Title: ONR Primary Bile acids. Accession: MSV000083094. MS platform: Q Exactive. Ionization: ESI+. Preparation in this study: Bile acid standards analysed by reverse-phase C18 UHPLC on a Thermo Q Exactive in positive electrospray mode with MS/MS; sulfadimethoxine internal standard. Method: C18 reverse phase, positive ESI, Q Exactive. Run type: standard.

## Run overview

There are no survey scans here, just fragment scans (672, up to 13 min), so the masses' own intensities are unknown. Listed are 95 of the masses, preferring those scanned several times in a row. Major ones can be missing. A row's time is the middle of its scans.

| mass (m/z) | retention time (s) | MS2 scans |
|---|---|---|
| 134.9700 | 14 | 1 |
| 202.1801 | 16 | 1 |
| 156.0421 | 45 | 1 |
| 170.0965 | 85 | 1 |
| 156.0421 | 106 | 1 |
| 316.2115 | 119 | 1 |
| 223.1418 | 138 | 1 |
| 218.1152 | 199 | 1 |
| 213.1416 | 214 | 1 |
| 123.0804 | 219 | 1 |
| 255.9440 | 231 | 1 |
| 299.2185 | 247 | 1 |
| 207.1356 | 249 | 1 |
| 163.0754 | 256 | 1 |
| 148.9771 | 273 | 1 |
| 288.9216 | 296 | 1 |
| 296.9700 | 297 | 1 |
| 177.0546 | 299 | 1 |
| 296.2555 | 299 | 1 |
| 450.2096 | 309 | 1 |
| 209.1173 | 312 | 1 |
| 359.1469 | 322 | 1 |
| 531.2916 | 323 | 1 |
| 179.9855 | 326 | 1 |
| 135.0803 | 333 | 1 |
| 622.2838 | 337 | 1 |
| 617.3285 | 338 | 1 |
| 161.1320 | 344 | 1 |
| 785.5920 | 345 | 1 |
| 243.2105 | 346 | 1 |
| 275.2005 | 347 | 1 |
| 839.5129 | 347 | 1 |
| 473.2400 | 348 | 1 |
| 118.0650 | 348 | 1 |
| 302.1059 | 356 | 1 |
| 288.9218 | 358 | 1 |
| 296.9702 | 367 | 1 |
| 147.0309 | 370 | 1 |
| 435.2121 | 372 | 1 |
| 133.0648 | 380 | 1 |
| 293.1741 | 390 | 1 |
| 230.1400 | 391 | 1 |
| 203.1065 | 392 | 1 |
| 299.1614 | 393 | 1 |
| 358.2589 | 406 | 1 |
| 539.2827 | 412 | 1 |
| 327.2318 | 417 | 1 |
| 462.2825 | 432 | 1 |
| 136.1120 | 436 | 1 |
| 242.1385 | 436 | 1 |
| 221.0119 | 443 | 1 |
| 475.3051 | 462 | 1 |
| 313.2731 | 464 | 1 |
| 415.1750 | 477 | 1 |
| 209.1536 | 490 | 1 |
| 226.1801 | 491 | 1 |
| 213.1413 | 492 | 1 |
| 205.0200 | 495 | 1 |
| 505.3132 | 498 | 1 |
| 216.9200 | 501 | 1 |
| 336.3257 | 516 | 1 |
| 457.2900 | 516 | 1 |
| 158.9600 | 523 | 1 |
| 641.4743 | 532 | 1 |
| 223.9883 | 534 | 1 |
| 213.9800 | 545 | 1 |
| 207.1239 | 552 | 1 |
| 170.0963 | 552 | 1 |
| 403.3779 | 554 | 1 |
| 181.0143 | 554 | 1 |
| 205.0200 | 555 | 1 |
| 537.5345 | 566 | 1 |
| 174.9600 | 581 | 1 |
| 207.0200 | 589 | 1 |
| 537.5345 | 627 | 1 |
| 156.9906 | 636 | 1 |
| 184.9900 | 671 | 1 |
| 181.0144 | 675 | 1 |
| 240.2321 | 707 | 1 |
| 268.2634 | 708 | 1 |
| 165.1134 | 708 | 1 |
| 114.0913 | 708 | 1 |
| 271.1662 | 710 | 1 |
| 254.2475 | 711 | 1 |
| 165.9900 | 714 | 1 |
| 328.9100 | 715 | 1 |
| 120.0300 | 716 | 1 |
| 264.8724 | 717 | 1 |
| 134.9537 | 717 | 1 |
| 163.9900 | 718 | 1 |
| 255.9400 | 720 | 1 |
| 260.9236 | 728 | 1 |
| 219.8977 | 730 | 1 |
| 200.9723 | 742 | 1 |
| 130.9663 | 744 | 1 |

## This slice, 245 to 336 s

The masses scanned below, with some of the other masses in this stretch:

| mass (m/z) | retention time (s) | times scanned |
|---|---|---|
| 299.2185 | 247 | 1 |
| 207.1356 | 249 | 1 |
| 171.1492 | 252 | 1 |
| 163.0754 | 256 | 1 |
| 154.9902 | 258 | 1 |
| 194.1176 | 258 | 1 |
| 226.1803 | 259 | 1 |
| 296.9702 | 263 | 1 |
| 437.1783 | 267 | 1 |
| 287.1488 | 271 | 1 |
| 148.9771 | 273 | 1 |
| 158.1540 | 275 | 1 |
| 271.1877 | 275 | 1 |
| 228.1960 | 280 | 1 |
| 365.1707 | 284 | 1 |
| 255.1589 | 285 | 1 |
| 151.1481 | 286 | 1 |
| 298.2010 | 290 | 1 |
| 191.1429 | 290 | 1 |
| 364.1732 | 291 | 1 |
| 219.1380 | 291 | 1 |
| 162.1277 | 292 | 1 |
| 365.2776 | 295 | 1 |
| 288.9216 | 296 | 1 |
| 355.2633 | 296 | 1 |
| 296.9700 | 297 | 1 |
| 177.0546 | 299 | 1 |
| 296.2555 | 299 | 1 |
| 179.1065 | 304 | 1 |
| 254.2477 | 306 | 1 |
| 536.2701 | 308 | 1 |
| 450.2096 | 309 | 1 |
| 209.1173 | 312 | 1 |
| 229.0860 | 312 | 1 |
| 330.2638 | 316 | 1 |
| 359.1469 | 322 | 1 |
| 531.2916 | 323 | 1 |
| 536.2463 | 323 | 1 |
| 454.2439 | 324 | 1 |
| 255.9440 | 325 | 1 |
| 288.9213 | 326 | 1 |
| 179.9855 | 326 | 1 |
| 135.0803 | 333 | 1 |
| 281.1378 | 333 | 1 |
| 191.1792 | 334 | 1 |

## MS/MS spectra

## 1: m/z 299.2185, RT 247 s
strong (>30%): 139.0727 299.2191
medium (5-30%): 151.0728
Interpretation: Likely formula C13H26N6O2 ([M+H]+, ion C13H27N6O2+). Likely class: Triazines.
Structure candidates for C13H26N6O2 [M+H]+, most likely first:
2-N,4-N-bis(butoxymethyl)-1,3,5-triazine-2,4,6-triamine, CCCCOCNc1nc(N)nc(NCOCCCC)n1: 0.42
2-N,2-N-bis(butoxymethyl)-1,3,5-triazine-2,4,6-triamine, CCCCOCN(COCCCC)c1nc(N)nc(N)n1: 0.22
other: 0.36

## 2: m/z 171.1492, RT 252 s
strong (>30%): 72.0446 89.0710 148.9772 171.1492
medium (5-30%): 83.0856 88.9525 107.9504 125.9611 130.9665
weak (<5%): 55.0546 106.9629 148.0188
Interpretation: Assigned product ions: 89.0710 C3H9N2O+, 83.0856 C6H11+, 72.0446 C3H6NO+. Ion formula probably C9H19N2O+.

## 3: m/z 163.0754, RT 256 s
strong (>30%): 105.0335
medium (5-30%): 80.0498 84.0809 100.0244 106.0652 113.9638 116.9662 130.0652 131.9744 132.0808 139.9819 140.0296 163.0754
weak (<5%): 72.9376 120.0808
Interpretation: Fragments with one fitting formula: 106.0652 C7H8N+, 84.0809 C5H10N+.

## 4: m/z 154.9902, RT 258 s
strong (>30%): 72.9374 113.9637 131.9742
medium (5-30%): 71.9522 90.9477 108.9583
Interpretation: Likely inorganic or metal-containing ion.

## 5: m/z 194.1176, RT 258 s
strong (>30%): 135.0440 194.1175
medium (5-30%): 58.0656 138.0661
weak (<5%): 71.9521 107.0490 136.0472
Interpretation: Precursor loses C3H9N to 135.0440. Assigned ions: 135.0440 C8H7O2+, 107.0490 C7H7O+, 58.0656 C3H8N+. [M]+ of C11H16NO2; best candidate, uncertain: (4-carboxyphenyl)methyl-trimethylazanium, C[N+](C)(C)Cc1ccc(C(=O)O)cc1.
Structure candidates for C11H16NO2 [M]+, most likely first:
(4-carboxyphenyl)methyl-trimethylazanium, C[N+](C)(C)Cc1ccc(C(=O)O)cc1: 0.56
(3-carboxyphenyl)methyl-trimethylazanium, C[N+](C)(C)Cc1cccc(C(=O)O)c1: 0.06
other: 0.38

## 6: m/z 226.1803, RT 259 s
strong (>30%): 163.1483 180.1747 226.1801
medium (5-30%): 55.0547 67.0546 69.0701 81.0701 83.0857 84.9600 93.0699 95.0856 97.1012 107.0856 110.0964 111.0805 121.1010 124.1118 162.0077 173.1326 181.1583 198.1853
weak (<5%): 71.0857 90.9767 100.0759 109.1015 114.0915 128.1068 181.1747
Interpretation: Assigned product ions: 180.1747 C12H22N+, 163.1483 C12H19+. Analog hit: FA 13:1;O2 | [M+H-H2O]+ | delta -0.9840 | +HN -O. 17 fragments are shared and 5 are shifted. Ion formula C13H24NO2+. The link is tentative.

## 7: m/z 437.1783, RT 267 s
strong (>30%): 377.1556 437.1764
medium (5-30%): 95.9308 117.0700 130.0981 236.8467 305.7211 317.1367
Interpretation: Peaks explained: 317.1367 C16H22NaO5+, 117.0700 C9H9+. Ion formula probably C20H30NaO9+.

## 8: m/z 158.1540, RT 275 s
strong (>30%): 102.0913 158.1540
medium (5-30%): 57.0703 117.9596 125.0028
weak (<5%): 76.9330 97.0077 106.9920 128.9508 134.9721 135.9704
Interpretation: Assigned product ions: 102.0913 C5H12NO+, 57.0703 C4H9+. Composition C9H20NO+; not identified further. May be an in-source fragment.

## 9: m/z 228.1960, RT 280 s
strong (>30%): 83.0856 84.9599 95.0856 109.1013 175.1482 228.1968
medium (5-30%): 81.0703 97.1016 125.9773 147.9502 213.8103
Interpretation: Composition C13H26NO2+; not identified further.

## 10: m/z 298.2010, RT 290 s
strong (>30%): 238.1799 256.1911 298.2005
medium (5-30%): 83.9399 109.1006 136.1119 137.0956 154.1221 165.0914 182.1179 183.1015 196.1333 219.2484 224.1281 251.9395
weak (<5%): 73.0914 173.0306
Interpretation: Assigned product ions: 256.1911 C14H26NO3+, 238.1799 C14H24NO2+. Ion formula probably C16H28NO4+.

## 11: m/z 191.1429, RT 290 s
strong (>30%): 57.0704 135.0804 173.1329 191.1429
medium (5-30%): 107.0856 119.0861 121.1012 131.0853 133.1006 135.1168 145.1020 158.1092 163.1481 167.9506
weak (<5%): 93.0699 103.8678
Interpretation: Peaks explained: 173.1329 C13H17+, 135.0804 C9H11O+, 57.0704 C4H9+. Composition C13H19O+; not identified further.

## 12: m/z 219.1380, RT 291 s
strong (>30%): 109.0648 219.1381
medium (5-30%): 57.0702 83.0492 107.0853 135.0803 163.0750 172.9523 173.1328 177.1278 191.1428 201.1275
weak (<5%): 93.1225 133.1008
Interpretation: Assigned ions: 201.1275 C14H17O+, 191.1428 C13H19O+, 173.1328 C13H17+, 163.0750 C10H11O2+, 109.0648 C7H9O+, 83.0492 C5H7O+. Composition C14H19O2+; not identified further.

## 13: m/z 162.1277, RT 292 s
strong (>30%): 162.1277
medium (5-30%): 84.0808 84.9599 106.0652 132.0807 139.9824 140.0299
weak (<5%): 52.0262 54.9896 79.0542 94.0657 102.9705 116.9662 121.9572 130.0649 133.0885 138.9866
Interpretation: Fragments: 132.0807 C9H10N+, 106.0652 C7H8N+. Composition C11H16N+; not identified further.

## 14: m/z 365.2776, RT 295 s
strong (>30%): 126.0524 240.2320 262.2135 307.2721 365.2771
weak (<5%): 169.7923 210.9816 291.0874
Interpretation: Fragment formulas: 307.2721 C17H36N2NaO+, 262.2135 C15H29NNaO+, 126.0524 C4H9NNaO2+. [M+Na]+ of C19H38N2O3: Lauramidopropyl betaine, CCCCCCCCCCCC(=O)NCCC[N+](C)(C)CC(=O)[O-], or an isomer much like it. Likely class: Carboxylic acids and derivatives.

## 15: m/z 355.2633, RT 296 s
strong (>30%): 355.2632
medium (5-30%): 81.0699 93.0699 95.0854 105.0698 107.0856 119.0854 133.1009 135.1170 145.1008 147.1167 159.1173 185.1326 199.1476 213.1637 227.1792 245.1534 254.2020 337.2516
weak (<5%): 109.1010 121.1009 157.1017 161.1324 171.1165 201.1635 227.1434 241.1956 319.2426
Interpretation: Assigned ions: 245.1534 C16H21O2+, 213.1637 C16H21+, 199.1476 C15H19+, 159.1173 C12H15+, 145.1008 C11H13+, 107.0856 C8H11+. Composition C24H35O2+; not identified further. Likely class: Steroids and steroid derivatives.

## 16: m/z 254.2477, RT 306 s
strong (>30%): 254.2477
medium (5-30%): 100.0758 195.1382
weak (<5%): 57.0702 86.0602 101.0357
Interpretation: Assigned product ions: 100.0758 C5H10NO+, 86.0602 C4H8NO+, 57.0702 C4H9+. Composition C16H32NO+; not identified further.

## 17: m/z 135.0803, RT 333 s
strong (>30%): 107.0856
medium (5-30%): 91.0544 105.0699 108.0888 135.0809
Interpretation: Fragments: 107.0856 C8H11+, 105.0699 C8H9+, 91.0544 C7H7+. Composition C9H11O+; not identified further. Likely class: Benzene and substituted derivatives.

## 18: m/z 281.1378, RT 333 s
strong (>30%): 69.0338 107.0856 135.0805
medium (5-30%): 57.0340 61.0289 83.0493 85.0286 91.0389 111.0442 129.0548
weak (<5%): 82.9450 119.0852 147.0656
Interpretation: Fragments: 135.0805 C9H11O+, 107.0856 C8H11+. Composition C15H21O5+; not identified further.
Structure candidates for C15H22O6 [M+H-H2O]+, most likely first:
Cc1ccc(C2OC(CO)C(O)C(C(O)CO)O2)cc1C: 0.27
Cc1ccc(C2OCC(O)C(C(O)C(O)CO)O2)cc1C: 0.09
Cc1ccc(C2OCC(O)C(C(O)C(O)CO)O2)c(C)c1: 0.07
other: 0.57

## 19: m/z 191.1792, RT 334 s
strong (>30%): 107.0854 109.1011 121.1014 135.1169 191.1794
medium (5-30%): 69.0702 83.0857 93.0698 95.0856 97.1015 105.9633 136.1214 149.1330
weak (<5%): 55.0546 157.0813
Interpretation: Fragment formulas: 135.1169 C10H15+, 121.1014 C9H13+. Composition C14H23+; not identified further.

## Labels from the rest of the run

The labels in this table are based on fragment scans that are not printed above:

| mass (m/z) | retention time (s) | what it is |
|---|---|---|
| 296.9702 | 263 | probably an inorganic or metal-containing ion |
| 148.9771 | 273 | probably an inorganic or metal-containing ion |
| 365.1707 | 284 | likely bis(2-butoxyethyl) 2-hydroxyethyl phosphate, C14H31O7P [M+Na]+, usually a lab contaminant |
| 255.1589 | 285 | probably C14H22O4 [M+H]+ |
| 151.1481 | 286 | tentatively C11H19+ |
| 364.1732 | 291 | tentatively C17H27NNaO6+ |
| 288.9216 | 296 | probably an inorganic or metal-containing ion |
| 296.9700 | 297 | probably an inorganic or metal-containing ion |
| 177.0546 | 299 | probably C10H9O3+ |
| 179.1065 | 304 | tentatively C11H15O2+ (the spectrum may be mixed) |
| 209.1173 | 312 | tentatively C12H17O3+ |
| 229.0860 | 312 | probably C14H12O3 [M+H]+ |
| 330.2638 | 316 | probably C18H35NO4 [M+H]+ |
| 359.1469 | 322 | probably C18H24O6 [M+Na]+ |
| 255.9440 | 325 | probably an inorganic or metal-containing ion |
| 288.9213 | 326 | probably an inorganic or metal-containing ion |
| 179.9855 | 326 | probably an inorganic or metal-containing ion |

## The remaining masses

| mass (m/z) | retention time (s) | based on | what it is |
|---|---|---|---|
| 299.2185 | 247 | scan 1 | probably C13H26N6O2 [M+H]+ |
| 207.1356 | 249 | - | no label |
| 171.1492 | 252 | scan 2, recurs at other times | tentatively C9H19N2O+ (perhaps background, or a peak's tail) |
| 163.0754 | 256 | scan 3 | no label |
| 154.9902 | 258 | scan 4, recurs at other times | probably an inorganic or metal-containing ion (perhaps background, or a peak's tail) |
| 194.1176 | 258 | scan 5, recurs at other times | tentatively (4-carboxyphenyl)methyl-trimethylazanium, C11H16NO2 [M]+, usually a lab contaminant (perhaps background, or a peak's tail) |
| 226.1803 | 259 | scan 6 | C13H24NO2+ |
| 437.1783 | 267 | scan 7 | tentatively C20H30NaO9+ |
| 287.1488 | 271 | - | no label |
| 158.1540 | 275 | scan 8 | C9H20NO+ |
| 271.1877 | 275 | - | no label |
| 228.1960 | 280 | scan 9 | C13H26NO2+ |
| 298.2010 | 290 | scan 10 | tentatively C16H28NO4+ |
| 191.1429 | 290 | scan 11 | C13H19O+ |
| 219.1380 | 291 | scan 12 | C14H19O2+ |
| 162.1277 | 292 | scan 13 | C11H16N+ |
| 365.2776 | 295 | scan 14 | Lauramidopropyl betaine or an isomer, C19H38N2O3 [M+Na]+, usually a lab contaminant |
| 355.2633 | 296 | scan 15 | C24H35O2+ |
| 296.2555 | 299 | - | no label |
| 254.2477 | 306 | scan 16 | C16H32NO+ |
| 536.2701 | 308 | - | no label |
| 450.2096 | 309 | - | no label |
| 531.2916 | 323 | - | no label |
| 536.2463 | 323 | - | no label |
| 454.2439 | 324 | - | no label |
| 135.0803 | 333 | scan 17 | C9H11O+ |
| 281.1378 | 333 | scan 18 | C15H21O5+ |
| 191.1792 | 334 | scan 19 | C14H23+ |